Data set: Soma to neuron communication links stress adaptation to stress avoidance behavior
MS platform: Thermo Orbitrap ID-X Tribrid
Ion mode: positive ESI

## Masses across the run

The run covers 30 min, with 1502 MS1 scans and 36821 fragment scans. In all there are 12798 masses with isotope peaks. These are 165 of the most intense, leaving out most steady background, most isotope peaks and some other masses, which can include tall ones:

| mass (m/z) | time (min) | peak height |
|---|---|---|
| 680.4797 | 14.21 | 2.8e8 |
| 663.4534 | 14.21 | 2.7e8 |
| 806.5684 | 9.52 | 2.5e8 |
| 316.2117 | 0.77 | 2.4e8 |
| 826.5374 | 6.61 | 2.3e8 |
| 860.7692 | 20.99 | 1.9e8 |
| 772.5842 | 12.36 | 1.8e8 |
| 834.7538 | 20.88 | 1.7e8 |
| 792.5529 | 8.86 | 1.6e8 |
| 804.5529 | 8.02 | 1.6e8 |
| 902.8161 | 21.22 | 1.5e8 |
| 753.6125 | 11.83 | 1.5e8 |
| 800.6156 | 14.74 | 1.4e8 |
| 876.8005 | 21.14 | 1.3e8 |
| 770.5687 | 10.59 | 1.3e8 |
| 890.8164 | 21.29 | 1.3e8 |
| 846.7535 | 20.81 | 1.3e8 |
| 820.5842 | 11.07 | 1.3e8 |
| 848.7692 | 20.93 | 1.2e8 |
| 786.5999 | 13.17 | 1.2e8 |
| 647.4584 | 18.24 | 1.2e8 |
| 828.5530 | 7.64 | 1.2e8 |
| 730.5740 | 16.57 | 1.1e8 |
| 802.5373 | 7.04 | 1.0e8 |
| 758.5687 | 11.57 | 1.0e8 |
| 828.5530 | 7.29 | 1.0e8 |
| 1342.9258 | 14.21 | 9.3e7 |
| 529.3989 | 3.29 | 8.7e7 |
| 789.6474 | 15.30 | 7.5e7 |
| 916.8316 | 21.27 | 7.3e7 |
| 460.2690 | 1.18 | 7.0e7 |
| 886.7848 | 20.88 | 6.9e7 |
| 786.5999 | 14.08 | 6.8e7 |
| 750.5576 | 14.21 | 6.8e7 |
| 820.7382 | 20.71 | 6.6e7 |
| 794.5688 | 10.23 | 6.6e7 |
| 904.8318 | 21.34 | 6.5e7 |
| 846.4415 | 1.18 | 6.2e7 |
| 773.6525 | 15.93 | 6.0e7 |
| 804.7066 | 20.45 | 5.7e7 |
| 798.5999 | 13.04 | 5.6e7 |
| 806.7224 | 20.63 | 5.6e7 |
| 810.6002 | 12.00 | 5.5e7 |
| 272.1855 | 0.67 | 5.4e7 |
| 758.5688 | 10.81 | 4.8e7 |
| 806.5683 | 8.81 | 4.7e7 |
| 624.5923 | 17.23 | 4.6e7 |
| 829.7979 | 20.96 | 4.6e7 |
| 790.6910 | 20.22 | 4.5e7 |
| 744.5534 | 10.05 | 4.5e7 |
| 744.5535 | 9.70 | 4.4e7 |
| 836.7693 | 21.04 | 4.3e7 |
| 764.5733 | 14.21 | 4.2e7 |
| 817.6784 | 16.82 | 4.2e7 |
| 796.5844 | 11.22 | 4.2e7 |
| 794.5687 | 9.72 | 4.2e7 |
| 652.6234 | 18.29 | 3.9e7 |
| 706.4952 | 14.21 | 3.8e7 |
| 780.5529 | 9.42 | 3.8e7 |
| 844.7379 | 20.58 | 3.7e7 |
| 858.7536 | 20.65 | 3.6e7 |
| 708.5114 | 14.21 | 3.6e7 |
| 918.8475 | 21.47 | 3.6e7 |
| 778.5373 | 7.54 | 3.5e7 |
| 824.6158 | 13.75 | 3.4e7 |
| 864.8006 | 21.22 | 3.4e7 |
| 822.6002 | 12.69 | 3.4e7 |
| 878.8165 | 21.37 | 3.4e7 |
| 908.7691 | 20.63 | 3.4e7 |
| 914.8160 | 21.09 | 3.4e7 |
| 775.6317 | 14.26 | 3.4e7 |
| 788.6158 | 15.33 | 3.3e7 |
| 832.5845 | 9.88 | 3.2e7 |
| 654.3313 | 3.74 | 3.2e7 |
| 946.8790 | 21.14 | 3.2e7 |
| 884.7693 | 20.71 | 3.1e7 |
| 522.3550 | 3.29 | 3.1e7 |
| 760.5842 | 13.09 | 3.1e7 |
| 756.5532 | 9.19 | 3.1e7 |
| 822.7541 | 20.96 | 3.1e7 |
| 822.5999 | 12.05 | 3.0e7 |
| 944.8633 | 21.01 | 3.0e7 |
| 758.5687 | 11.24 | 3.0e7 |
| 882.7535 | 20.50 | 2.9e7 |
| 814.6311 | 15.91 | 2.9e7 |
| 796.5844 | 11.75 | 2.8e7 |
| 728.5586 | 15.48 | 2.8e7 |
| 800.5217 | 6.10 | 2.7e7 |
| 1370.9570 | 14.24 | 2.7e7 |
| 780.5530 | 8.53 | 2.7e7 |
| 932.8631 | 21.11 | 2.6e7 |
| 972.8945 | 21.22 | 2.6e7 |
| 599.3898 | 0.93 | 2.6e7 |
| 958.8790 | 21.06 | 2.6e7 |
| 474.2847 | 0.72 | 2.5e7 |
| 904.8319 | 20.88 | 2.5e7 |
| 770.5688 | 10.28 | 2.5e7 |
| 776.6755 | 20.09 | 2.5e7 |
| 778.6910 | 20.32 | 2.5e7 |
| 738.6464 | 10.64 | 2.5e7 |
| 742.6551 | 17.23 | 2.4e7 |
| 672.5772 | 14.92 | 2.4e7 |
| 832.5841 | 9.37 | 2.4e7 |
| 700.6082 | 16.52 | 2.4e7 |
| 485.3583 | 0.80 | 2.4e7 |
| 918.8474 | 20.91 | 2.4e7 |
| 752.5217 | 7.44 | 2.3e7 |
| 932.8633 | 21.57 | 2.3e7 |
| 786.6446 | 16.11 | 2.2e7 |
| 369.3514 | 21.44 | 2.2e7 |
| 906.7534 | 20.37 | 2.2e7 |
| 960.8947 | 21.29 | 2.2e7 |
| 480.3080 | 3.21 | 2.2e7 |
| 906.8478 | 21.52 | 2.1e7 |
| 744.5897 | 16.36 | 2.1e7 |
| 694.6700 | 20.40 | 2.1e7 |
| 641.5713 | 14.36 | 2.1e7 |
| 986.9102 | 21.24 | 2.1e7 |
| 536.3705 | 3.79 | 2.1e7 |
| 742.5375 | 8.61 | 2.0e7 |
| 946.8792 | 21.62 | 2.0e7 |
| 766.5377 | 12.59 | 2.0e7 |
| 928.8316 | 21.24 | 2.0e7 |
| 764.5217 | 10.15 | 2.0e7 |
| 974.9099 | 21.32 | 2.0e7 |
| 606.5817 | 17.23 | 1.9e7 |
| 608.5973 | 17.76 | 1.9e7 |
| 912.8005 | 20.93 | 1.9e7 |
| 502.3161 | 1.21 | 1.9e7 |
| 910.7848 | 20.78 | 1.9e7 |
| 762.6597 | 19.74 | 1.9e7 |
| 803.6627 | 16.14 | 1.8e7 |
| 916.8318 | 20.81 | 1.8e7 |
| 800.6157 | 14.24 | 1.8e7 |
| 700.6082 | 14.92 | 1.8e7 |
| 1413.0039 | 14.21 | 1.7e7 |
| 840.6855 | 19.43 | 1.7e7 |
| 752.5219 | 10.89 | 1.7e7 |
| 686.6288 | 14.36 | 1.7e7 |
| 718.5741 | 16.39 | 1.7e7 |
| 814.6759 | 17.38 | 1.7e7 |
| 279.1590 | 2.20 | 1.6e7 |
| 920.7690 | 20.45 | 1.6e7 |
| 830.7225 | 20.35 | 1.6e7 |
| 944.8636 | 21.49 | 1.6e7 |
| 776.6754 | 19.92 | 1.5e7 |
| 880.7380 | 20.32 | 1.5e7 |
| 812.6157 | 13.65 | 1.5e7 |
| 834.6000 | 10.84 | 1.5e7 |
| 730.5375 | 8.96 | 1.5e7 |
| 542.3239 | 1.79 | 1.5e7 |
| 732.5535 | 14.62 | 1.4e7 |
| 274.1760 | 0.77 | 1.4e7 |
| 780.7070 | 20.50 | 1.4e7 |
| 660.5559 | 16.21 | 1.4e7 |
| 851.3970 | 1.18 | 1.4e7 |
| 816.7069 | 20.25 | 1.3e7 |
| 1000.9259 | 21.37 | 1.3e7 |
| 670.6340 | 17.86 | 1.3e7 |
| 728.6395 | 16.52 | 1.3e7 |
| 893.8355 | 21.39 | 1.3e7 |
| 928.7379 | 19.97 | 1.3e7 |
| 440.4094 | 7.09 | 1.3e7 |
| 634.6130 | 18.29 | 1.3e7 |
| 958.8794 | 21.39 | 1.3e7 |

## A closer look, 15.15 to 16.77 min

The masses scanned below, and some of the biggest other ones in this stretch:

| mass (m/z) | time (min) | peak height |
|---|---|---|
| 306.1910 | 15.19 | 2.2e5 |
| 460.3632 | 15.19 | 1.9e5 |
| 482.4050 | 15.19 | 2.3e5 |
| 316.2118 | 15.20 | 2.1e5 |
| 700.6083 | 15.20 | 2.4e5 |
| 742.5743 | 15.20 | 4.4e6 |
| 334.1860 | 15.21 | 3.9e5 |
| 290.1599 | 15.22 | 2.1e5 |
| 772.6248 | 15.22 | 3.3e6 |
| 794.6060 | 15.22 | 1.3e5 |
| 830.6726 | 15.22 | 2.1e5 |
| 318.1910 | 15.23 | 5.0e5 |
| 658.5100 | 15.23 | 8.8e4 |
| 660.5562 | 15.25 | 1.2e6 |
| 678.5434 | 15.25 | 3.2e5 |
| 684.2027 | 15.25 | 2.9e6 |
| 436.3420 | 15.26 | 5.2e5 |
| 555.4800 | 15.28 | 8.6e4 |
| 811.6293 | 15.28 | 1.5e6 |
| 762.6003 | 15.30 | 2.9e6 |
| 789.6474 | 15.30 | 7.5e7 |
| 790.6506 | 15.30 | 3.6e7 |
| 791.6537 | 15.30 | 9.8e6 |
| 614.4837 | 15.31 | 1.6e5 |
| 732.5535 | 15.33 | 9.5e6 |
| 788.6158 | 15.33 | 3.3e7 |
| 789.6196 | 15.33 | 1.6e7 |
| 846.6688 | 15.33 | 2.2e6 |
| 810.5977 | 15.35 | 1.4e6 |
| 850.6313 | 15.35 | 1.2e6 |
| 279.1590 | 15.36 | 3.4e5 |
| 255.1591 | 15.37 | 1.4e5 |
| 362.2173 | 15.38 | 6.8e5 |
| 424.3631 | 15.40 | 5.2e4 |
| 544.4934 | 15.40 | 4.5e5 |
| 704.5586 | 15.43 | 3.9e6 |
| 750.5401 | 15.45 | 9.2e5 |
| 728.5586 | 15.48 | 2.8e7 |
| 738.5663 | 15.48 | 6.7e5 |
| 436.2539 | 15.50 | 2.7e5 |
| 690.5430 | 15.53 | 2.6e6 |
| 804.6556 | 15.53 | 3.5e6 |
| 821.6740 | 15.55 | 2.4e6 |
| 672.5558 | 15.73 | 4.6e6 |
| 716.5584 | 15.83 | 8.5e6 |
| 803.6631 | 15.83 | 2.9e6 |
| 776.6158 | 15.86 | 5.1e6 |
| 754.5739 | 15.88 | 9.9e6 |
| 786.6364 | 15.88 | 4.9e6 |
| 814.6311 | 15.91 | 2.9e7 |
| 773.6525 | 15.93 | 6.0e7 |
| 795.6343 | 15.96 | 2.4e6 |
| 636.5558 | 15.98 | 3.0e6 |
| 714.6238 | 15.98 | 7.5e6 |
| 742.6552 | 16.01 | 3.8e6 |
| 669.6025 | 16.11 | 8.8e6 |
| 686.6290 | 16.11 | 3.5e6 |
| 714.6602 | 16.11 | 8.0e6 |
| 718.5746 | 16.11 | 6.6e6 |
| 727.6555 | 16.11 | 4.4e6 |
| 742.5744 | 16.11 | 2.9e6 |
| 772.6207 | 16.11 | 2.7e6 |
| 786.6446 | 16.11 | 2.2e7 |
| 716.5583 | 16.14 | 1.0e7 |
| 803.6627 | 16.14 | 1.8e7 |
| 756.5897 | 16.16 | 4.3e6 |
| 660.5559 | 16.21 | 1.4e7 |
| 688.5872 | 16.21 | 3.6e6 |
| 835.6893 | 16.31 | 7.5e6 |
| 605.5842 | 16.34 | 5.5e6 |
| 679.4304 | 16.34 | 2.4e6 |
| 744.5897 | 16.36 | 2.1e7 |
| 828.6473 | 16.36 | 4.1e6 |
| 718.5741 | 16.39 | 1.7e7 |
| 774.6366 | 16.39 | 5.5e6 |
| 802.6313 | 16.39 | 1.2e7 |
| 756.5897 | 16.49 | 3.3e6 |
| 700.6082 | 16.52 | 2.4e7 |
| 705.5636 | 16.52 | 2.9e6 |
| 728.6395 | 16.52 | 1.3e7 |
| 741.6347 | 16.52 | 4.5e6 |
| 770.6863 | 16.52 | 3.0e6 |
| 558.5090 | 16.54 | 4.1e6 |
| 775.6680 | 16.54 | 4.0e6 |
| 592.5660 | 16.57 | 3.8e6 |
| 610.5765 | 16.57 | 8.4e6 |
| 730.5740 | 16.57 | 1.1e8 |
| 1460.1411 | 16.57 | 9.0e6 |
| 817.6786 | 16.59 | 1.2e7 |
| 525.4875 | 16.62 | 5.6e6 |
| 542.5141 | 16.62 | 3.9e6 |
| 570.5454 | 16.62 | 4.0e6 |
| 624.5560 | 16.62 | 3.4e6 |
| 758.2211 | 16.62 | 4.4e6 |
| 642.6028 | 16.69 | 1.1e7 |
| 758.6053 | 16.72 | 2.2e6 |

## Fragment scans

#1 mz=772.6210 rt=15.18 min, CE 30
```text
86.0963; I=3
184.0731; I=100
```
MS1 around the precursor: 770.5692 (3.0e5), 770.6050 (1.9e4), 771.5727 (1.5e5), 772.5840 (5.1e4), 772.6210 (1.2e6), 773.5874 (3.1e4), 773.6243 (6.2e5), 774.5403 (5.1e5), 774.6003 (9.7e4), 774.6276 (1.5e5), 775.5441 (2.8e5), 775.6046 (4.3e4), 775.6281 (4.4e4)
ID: Lipid PC O-36:2 (C44H86NO7P, [M+H]+); chains and positions are not fixed.
Annotated peaks:
184.0731 = C5H15NO4P+

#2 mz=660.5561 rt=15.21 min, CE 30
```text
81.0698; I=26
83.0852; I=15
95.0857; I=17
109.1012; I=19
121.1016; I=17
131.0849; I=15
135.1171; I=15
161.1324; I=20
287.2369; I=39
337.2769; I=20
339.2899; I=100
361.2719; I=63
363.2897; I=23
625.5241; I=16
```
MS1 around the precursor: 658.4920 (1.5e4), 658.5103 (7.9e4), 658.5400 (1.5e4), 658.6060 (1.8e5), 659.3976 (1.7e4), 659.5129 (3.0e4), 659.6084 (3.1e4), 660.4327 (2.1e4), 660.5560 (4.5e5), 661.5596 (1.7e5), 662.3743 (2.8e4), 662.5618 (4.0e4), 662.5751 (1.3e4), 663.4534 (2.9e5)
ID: Composition C41H74NO5+; not identified further.
Annotated peaks:
81.0698 = C6H9+
83.0852 = C6H11+
95.0857 = C7H11+
109.1012 = C8H13+
121.1016 = C9H13+
131.0849 = C10H11+
135.1171 = C10H15+
161.1324 = C12H17+
287.2369 = C20H31O+
361.2719 = C23H37O3+

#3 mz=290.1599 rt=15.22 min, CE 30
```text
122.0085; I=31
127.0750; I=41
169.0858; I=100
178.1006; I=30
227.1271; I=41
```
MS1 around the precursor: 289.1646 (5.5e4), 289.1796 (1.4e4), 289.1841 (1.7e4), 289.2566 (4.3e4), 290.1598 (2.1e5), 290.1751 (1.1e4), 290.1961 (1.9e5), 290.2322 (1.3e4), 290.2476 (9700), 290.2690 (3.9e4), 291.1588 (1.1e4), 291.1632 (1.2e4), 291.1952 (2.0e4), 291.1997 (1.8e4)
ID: Composition C13H24NO6+; not identified further. A better scan would help confirm this. The spectrum may be mixed.
Chance of each structure for C13H23NO6 [M+H]+:
diethyl 2-[(2S)-4-methyl-1-nitropentan-2-yl]propanedioate, CCOC(=O)C(C(=O)OCC)C(CC(C)C)C[N+](=O)[O-] (15%)
not listed (85%)
Annotated peaks:
122.0085 = C2H4NO5+
127.0750 = C7H11O2+
169.0858 = C9H13O3+
227.1271 = C12H19O4+

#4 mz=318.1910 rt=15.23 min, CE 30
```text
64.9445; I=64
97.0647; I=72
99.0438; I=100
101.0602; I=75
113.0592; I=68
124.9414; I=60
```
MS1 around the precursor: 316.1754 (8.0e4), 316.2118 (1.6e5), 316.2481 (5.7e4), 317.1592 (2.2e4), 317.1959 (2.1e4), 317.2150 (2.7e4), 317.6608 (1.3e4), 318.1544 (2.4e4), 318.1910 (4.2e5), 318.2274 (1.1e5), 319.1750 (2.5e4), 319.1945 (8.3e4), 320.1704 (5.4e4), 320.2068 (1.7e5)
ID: Ion formula probably C15H28NO6+.
Annotated peaks:
97.0647 = C6H9O+
99.0438 = C5H7O2+
101.0602 = C5H9O2+
113.0592 = C6H9O2+

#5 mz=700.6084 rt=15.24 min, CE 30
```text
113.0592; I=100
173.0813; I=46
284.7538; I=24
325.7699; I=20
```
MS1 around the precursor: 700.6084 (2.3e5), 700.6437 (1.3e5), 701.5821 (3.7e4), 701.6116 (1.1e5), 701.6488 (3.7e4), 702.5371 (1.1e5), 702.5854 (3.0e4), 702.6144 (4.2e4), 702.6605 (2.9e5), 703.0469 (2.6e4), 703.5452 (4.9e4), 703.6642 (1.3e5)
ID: Likely formula C41H78O7 ([M+NH4]+, ion C41H82NO7+). A better scan would help confirm this.
Annotated peaks:
113.0592 = C6H9O2+
173.0813 = C8H13O4+

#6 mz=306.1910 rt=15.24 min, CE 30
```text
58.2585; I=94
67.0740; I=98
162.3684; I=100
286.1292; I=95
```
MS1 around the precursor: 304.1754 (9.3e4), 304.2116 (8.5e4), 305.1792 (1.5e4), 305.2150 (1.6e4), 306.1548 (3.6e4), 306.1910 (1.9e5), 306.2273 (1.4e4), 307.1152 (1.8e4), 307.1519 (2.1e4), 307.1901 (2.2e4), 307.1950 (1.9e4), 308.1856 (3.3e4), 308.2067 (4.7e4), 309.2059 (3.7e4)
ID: Ion formula probably C14H28NO6+. A better scan would help confirm this. Some main peaks are unassigned, so the spectrum may be mixed.

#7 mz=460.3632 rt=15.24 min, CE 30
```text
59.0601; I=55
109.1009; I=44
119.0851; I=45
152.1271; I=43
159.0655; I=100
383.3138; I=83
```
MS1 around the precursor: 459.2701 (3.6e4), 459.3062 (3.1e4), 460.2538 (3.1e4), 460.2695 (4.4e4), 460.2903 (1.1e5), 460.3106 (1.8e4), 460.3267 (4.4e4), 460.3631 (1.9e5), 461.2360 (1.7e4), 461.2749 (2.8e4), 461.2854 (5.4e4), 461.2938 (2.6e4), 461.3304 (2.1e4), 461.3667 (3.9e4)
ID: Ion formula probably C25H50NO6+. The spectrum may be mixed.
Annotated peaks:
109.1009 = C8H13+
119.0851 = C9H11+
159.0655 = C7H11O4+
383.3138 = C23H43O4+

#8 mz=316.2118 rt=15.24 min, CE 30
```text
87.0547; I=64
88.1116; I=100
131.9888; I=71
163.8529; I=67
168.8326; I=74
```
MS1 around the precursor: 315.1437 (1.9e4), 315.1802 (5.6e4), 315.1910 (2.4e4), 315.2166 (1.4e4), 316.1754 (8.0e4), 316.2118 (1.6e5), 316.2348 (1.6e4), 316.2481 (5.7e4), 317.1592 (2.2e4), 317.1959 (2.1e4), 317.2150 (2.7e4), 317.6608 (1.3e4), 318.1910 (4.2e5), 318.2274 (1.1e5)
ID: Ion formula probably C16H30NO5+. Some main peaks are unassigned, so the spectrum may be mixed.

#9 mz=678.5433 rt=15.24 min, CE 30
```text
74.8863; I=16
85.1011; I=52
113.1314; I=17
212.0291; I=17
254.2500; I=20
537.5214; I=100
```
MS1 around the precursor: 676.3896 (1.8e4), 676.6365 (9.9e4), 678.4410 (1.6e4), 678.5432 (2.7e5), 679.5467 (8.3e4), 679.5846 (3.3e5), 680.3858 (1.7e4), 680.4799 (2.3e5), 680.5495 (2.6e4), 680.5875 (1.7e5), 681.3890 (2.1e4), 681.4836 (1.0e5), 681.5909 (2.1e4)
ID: Composition C37H77NO7P+; not identified further.

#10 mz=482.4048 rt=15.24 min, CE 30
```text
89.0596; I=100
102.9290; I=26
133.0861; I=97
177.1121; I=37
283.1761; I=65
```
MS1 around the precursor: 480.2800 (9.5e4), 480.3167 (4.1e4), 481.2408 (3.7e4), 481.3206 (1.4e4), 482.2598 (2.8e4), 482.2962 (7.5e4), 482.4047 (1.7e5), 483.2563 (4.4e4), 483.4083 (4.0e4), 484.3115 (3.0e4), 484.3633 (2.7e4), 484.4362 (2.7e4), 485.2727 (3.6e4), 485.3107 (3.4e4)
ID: [M+NH4]+ of C25H52O7; a weak lead is CCCCCCCCCCCCCOCCOCCOCCOCCOCCOCCO or something close to it.
Chance of each structure for C25H52O7 [M+NH4]+:
CCCCCCCCCCCCCOCCOCCOCCOCCOCCOCCO (45%)
not listed (55%)

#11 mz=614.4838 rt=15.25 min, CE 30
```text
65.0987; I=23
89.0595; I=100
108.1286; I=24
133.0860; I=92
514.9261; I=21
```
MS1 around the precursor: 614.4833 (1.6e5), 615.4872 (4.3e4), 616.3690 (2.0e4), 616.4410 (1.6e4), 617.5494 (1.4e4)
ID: Likely formula C31H64O10 ([M+NH4]+, ion C31H68NO10+).
Chance of each structure for C31H64O10 [M+NH4]+:
CCCCCCCCCCCCCOCCOCCOCCOCCOCCOCCOCCOCCOCCO (18%)
not listed (82%)
Annotated peaks:
89.0595 = C4H9O2+
133.0860 = C6H13O3+

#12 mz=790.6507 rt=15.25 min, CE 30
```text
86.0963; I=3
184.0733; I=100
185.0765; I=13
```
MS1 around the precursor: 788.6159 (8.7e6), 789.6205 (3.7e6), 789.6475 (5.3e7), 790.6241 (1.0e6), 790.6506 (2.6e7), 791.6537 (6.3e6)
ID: Probably PC O-36:2, C44H86NO7P, as [M+NH4]+. The selected precursor is its M+1 isotope peak.

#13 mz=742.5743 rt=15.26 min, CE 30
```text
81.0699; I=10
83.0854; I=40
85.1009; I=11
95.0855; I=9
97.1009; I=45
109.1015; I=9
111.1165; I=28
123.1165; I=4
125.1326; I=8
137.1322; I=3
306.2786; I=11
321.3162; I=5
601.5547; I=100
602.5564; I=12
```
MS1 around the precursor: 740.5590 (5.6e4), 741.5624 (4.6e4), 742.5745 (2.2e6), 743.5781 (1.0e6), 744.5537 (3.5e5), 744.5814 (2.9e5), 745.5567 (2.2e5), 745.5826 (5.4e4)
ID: Ion formula probably C42H81NO7P+.
Annotated peaks:
81.0699 = C6H9+
83.0854 = C6H11+
85.1009 = C6H13+
95.0855 = C7H11+
97.1009 = C7H13+
109.1015 = C8H13+
111.1165 = C8H15+
123.1165 = C9H15+
125.1326 = C9H17+
306.2786 = C20H36NO+
601.5547 = C40H73O3+

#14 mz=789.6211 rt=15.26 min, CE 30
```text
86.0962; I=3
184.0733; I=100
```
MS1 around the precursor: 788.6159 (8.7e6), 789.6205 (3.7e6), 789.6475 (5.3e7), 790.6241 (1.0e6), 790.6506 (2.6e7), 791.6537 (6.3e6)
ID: Probably PC 36:1, C44H86NO8P, as [M+H]+. The selected precursor is its M+1 isotope peak. The spectrum may be mixed.

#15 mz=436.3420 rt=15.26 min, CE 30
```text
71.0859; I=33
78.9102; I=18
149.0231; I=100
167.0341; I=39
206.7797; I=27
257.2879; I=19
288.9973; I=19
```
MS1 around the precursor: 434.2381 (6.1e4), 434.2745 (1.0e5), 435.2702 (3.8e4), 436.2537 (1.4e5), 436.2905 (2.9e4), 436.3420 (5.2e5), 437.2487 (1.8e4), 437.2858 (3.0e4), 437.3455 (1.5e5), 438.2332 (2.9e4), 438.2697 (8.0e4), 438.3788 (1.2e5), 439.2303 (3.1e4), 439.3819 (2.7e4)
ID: Likely formula C26H42O4 ([M+NH4]+, ion C26H46NO4+).
Chance of each structure for C26H42O4 [M+NH4]+:
Dinonyl phthalate, CCCCCCCCCOC(=O)c1ccccc1C(=O)OCCCCCCCCC (11%)
Octyl decyl phthalate, CCCCCCCCCCOC(=O)c1ccccc1C(=O)OCCCCCCCC (5%)
1-O-heptyl 2-O-undecyl benzene-1,2-dicarboxylate, CCCCCCCCCCCOC(=O)c1ccccc1C(=O)OCCCCCCC (4%)
bis(2-ethylheptyl) benzene-1,2-dicarboxylate, CCCCCC(CC)COC(=O)c1ccccc1C(=O)OCC(CC)CCCCC (3%)
not listed (77%)
Annotated peaks:
71.0859 = C5H11+
149.0231 = C8H5O3+
167.0341 = C8H7O4+

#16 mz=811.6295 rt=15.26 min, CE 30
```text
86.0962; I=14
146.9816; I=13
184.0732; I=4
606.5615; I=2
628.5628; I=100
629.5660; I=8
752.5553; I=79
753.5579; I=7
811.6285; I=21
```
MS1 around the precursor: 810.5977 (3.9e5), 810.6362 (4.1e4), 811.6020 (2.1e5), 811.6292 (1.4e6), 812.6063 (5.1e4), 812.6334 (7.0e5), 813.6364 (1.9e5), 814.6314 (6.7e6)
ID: Probably SM 39:1;O3, C44H89N2O7P, as [M+Na]+.
Annotated peaks:
86.0962 = C5H12N+
146.9816 = C2H5NaO4P+
628.5628 = C39H75NNaO3+
752.5553 = C41H80NNaO7P+
811.6285 = precursor

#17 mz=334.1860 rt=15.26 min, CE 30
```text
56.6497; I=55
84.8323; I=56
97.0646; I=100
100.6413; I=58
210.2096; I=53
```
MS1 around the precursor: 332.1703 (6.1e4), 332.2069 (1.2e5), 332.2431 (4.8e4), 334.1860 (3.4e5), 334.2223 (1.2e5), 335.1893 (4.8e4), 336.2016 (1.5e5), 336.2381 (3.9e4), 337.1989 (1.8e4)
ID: Composition C15H28NO7+; not identified further. A better scan would help confirm this. Some main peaks are unassigned, so the spectrum may be mixed.

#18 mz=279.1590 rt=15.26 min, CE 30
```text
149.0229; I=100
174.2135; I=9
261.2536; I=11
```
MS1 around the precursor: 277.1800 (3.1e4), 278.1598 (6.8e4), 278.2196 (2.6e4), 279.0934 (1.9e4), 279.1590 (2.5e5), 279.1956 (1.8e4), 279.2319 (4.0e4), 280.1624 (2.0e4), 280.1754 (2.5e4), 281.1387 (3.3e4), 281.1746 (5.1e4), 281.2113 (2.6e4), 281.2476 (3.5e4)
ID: Likely formula C16H22O4 ([M+H]+, ion C16H23O4+).
Chance of each structure for C16H22O4 [M+H]+:
Dibutyl phthalate, CCCCOC(=O)c1ccccc1C(=O)OCCCC (26%)
Octyl hydrogen phthalate, CCCCCCCCOC(=O)c1ccccc1C(=O)O (4%)
Diisobutyl phthalate, CC(C)COC(=O)c1ccccc1C(=O)OCC(C)C (4%)
MEHP, CCCCC(CC)COC(=O)c1ccccc1C(=O)O (3%)
not listed (63%)
Annotated peaks:
149.0229 = C8H5O3+

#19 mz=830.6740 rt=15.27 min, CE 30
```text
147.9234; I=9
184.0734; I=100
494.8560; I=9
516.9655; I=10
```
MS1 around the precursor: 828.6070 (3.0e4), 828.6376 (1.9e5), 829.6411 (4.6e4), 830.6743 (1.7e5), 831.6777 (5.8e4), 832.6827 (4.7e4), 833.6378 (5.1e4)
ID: Ion formula probably C46H93N3O7P+. Another ion of the same compound would help confirm this.
Annotated peaks:
184.0734 = C5H15NO4P+

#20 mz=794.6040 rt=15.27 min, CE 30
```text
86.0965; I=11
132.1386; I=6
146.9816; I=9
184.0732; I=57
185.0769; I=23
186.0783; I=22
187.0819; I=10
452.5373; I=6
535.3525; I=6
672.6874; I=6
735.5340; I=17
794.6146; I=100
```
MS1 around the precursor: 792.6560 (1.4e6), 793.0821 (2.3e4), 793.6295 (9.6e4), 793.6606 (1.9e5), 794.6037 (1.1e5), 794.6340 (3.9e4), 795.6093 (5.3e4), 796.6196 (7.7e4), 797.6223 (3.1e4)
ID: Appears at about the same time as scan 1, and together they fit one molecule, C44H86NO7P, as [M+H]+ there and [M+Na]+ here. The ion is then C44H86NNaO7P+.
Annotated peaks:
86.0965 = C5H12N+
132.1386 = C7H18NO+
146.9816 = C2H5NaO4P+
535.3525 = C29H53NaO5P+

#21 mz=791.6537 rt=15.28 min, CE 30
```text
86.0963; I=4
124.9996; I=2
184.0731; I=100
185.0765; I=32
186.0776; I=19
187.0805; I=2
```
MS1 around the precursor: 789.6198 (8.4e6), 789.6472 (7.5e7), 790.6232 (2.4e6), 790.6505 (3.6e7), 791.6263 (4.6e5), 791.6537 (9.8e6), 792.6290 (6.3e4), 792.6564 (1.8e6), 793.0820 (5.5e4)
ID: Probably PC O-36:2, C44H86NO7P, as [M+NH4]+. The selected precursor is its M+2 isotope peak.

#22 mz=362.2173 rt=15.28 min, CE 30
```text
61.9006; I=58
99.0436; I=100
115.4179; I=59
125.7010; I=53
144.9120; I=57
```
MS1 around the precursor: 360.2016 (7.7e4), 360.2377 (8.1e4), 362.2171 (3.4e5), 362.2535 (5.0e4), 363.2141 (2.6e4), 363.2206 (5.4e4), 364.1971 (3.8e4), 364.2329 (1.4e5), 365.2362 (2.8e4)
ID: Ion formula probably C17H32NO7+. A better scan would help confirm this. Some main peaks are unassigned, so the spectrum may be mixed.

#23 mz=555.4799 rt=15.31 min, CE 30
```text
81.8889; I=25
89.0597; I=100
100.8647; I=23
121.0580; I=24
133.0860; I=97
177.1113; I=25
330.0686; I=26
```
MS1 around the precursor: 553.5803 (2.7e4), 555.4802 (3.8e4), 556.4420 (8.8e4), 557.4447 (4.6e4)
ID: Low-mass fragments fit 133.0860 C6H13O3+, 89.0597 C4H9O2+. No confident formula. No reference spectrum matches.

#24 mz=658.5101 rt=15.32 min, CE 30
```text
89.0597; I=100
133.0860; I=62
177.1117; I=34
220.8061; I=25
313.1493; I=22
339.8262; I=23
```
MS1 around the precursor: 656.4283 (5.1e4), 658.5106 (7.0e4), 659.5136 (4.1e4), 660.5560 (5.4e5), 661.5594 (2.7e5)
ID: Likely formula C33H68O11 ([M+NH4]+, ion C33H72NO11+). Likely class: Organooxygen compounds.
Annotated peaks:
89.0597 = C4H9O2+
133.0860 = C6H13O3+
177.1117 = C8H17O4+
313.1493 = C12H25O9+

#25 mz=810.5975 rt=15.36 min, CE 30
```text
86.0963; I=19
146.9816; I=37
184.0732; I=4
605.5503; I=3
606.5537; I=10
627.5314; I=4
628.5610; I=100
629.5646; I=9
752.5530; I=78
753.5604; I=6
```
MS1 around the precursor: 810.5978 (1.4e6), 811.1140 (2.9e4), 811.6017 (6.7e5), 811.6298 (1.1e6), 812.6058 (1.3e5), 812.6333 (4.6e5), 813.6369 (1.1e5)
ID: Lipid PC 36:1 (C44H86NO8P, [M+Na]+); chains and positions are not fixed. Another ion of the same compound would help confirm this.
Annotated peaks:
86.0963 = C5H12N+
146.9816 = C2H5NaO4P+
627.5314 = C39H72NaO4+
628.5610 = C39H75NNaO3+
752.5530 = C41H80NNaO7P+

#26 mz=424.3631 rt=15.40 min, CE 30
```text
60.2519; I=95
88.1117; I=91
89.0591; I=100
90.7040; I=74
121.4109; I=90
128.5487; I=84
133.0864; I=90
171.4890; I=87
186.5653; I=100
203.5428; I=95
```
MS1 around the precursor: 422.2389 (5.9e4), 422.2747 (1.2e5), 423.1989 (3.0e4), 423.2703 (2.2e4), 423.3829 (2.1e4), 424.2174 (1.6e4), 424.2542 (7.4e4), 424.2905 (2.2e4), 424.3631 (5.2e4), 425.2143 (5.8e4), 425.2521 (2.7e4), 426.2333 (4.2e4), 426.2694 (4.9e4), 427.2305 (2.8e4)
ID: Ion formula probably C22H50NO6+. Some main peaks are unassigned, so the spectrum may be mixed. The spectrum may be mixed.

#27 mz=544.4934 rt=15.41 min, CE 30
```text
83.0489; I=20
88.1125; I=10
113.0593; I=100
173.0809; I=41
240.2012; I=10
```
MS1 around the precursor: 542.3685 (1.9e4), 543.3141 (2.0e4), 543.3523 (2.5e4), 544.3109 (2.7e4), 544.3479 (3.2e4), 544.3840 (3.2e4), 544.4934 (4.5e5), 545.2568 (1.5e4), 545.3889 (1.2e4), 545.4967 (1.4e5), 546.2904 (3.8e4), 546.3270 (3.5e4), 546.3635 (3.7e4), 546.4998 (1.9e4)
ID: Composition C32H66NO5+; not identified further.
Annotated peaks:
83.0489 = C5H7O+
113.0593 = C6H9O2+
173.0809 = C8H13O4+

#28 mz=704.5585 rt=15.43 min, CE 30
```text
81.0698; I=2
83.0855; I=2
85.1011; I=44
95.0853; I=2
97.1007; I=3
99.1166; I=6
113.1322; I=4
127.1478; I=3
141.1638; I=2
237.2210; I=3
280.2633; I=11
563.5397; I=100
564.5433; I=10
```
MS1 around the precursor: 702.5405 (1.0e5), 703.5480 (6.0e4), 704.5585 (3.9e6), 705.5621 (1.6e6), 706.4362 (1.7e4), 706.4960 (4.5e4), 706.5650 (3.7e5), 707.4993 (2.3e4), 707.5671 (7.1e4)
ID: Likely formula C39H78NO7P ([M+H]+, ion C39H79NO7P+).
Annotated peaks:
85.1011 = C6H13+
99.1166 = C7H15+
113.1322 = C8H17+
280.2633 = C18H34NO+
563.5397 = C37H71O3+

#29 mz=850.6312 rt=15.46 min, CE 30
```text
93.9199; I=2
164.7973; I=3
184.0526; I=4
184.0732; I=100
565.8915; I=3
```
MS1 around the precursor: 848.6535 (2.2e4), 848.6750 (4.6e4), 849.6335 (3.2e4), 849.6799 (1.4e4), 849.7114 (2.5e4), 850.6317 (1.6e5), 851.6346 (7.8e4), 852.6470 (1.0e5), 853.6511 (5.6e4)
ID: Composition C49H89NO8P+; not identified further.
Annotated peaks:
184.0732 = C5H15NO4P+

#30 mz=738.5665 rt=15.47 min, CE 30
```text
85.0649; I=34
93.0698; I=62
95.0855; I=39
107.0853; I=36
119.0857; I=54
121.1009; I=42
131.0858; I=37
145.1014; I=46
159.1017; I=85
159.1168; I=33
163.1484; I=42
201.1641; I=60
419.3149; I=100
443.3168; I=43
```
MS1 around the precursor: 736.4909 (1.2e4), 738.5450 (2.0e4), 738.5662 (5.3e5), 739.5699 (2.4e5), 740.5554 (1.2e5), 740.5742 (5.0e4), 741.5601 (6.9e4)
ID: Ion formula probably C46H76NO6+.
Annotated peaks:
85.0649 = C5H9O+
93.0698 = C7H9+
95.0855 = C7H11+
107.0853 = C8H11+
119.0857 = C9H11+
121.1009 = C9H13+
131.0858 = C10H11+
145.1014 = C11H13+
159.1017 = C8H15O3+
159.1168 = C12H15+
163.1484 = C12H19+
201.1641 = C15H21+
419.3149 = C26H43O4+

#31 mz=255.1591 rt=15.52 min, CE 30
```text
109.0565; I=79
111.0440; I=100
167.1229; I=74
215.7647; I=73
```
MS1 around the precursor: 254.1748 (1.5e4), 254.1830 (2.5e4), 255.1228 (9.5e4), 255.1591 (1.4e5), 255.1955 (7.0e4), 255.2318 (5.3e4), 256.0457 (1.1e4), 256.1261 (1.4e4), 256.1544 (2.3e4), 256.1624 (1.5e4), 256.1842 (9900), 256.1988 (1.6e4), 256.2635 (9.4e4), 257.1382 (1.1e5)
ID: Ion formula probably C14H23O4+. A better scan would help confirm this. Some main peaks are unassigned, so the spectrum may be mixed. The spectrum may be mixed.

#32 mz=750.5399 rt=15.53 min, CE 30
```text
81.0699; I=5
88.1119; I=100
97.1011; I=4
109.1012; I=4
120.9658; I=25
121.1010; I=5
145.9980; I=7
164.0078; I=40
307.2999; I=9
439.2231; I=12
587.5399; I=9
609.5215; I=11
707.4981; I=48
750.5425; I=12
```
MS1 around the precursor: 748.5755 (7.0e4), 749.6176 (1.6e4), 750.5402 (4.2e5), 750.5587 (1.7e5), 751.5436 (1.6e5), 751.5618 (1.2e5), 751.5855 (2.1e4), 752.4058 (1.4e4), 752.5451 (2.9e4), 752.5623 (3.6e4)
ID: Likely formula C41H78NO7P ([M+Na]+, ion C41H78NNaO7P+).
Annotated peaks:
81.0699 = C6H9+
88.1119 = C5H14N+
121.1010 = C9H13+
145.9980 = C2H6NNaO3P+
164.0078 = C2H8NNaO4P+
307.2999 = C21H39O+
587.5399 = C39H71O3+
707.4981 = C39H73NaO7P+
750.5425 = precursor

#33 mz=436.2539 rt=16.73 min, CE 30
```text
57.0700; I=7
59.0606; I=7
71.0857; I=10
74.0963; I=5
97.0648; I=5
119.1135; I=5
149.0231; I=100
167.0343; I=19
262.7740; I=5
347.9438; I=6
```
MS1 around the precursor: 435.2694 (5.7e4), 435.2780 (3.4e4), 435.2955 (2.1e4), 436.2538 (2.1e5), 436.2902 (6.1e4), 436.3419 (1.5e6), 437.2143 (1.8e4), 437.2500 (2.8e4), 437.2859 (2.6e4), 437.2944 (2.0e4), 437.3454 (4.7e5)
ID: Low-mass fragments fit 97.0648 C6H9O+, 74.0963 C4H12N+, 71.0857 C5H11+, 59.0606 C2H7N2+, 57.0700 C4H9+. No confident formula. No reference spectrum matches. The spectrum may be mixed.

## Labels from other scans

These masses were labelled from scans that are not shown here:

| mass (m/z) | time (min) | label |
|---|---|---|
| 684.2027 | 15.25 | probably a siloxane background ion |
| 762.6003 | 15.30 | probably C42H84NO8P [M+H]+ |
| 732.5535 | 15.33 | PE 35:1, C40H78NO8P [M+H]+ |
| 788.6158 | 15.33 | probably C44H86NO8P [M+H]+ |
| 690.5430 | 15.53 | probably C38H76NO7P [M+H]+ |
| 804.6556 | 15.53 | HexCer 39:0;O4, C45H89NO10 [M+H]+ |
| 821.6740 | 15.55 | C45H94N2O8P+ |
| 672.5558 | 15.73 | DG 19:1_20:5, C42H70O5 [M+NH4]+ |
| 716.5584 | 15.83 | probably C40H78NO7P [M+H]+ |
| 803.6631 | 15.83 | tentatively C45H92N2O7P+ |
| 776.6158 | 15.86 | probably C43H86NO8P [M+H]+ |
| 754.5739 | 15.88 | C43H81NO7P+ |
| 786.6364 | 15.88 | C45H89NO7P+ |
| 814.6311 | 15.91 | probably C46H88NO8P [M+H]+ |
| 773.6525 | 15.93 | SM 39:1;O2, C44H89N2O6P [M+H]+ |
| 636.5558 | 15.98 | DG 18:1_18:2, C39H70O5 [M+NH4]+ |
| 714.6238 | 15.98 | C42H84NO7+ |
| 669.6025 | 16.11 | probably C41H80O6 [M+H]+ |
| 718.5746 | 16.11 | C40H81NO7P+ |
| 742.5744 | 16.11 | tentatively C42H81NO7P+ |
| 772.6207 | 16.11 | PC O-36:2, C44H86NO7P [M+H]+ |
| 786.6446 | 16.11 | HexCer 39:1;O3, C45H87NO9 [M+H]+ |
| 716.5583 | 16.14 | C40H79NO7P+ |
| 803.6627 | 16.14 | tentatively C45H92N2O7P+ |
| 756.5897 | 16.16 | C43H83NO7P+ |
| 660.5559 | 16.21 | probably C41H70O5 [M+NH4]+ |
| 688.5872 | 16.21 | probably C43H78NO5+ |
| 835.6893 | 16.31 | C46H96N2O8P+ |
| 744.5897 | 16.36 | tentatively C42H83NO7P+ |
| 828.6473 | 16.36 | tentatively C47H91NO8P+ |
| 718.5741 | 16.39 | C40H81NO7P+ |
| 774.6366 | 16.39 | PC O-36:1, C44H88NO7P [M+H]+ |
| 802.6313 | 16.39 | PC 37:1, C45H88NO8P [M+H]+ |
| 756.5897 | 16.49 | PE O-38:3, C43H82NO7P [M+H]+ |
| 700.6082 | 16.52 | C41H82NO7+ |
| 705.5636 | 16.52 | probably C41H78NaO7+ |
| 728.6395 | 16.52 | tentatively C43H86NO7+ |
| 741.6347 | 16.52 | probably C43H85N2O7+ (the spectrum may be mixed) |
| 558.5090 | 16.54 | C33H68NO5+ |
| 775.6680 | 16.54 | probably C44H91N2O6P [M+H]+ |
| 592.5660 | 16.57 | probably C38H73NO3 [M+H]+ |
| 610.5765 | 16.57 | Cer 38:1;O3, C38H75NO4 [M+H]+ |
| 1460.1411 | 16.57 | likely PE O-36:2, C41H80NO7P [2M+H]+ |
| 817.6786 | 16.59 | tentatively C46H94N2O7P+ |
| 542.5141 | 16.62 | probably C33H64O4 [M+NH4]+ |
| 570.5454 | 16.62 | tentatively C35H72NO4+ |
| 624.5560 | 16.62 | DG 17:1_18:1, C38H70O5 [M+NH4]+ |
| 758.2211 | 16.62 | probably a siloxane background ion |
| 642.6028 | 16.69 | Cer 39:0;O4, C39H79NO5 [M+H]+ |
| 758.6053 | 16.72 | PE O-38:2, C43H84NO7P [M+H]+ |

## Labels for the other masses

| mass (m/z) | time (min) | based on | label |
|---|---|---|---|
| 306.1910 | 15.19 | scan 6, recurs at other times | tentatively C14H28NO6+ (the spectrum may be mixed) (perhaps background, or a peak's tail) |
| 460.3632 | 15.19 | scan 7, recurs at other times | tentatively C25H50NO6+ (the spectrum may be mixed) (perhaps background, or a peak's tail) |
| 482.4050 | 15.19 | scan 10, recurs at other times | tentatively CCCCCCCCCCCCCOCCOCCOCCOCCOCCOCCO or an isomer, C25H52O7 [M+NH4]+, usually a lab contaminant (perhaps background, or a peak's tail) |
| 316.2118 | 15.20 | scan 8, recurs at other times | tentatively C16H30NO5+ (the spectrum may be mixed) (perhaps background, or a peak's tail) |
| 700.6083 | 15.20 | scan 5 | probably C41H78O7 [M+NH4]+ |
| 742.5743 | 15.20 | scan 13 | tentatively C42H81NO7P+ |
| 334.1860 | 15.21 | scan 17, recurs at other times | probably C15H28NO7+ (the spectrum may be mixed) (perhaps background, or a peak's tail) |
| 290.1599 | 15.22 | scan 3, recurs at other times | probably C13H24NO6+ (the spectrum may be mixed) (perhaps background, or a peak's tail) |
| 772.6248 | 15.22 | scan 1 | PC O-36:2, C44H86NO7P [M+H]+ |
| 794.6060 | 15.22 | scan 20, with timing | probably [M+Na]+ of the molecule that gives 772.6248 (PC O-36:2) |
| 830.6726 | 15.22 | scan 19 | tentatively C46H93N3O7P+ |
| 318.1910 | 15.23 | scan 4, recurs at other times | tentatively C15H28NO6+ (perhaps background, or a peak's tail) |
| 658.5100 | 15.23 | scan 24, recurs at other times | probably C33H68O11 [M+NH4]+ (perhaps background, or a peak's tail) |
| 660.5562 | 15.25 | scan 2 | C41H74NO5+ |
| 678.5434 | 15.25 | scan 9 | probably C37H77NO7P+ |
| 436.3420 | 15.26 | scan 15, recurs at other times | probably C26H42O4 [M+NH4]+ (perhaps background, or a peak's tail) |
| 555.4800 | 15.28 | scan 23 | no label |
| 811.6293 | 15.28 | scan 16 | likely SM 39:1;O3, C44H89N2O7P [M+Na]+ |
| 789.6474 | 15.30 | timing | probably [M+H]+ of the molecule that gives 811.6293 (likely SM 39:1;O3) |
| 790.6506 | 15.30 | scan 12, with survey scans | probably an isotope peak of 789.6474 |
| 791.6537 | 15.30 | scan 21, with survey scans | probably an isotope peak of 789.6474 |
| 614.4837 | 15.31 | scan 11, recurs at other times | probably C31H64O10 [M+NH4]+ (perhaps background, or a peak's tail) |
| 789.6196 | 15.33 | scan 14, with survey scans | probably an isotope peak of 788.6158 |
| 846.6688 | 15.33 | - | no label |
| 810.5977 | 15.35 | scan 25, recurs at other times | likely PC 36:1, C44H86NO8P [M+Na]+ (perhaps background, or a peak's tail) |
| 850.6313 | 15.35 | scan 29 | C49H89NO8P+ |
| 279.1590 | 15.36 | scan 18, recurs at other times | probably C16H22O4 [M+H]+ (perhaps background, or a peak's tail) |
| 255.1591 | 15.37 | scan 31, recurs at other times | tentatively C14H23O4+ (the spectrum may be mixed) (perhaps background, or a peak's tail) |
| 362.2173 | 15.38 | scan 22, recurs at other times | tentatively C17H32NO7+ (the spectrum may be mixed) (perhaps background, or a peak's tail) |
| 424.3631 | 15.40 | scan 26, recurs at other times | tentatively C22H50NO6+ (the spectrum may be mixed) (perhaps background, or a peak's tail) |
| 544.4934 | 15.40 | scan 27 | C32H66NO5+ |
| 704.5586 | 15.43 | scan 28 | probably C39H78NO7P [M+H]+ |
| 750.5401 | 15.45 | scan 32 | probably C41H78NO7P [M+Na]+ |
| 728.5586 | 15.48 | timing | probably [M+H]+ of the molecule that gives 750.5401 (C41H78NO7P) |
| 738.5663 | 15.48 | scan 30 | tentatively C46H76NO6+ |
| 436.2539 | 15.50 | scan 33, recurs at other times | no label (perhaps background, or a peak's tail) |
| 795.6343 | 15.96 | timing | probably [M+Na]+ of the molecule that gives 773.6525 (SM 39:1;O2) |
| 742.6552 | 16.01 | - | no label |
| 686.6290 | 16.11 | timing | probably [M+NH4]+ of the molecule that gives 669.6025 (C41H80O6) |
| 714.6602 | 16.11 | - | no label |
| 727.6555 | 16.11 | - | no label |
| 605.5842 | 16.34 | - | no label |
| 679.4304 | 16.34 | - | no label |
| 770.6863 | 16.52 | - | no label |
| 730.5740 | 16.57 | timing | probably [M+H]+ of the molecule that gives 1460.1411 (likely PE O-36:2) |
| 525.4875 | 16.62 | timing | probably [M+H]+ of the molecule that gives 542.5141 (C33H64O4) |

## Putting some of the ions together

- At 15.22 min, 2 masses probably come from one molecule, PC O-36:2 (C44H86NO7P): 772.6248 [M+H]+ and 794.6060 [M+Na]+.
- At 15.28 min, 2 masses probably come from one molecule, likely SM 39:1;O3 (C44H89N2O7P): 811.6293 [M+Na]+ and 789.6474 [M+H]+.
- At 15.45 min, 2 masses probably come from one molecule, C41H78NO7P: 750.5401 [M+Na]+ and 728.5586 [M+H]+.
- At 15.93 min, 2 masses probably come from one molecule, SM 39:1;O2 (C44H89N2O6P): 773.6525 [M+H]+ and 795.6343 [M+Na]+.
- At 16.11 min, 2 masses probably come from one molecule, C41H80O6: 669.6025 [M+H]+ and 686.6290 [M+NH4]+.
- At 16.57 min, 2 masses probably come from one molecule, likely PE O-36:2 (C41H80NO7P): 1460.1411 [2M+H]+ and 730.5740 [M+H]+.
- At 16.62 min, 2 masses probably come from one molecule, C33H64O4: 542.5141 [M+NH4]+ and 525.4875 [M+H]+.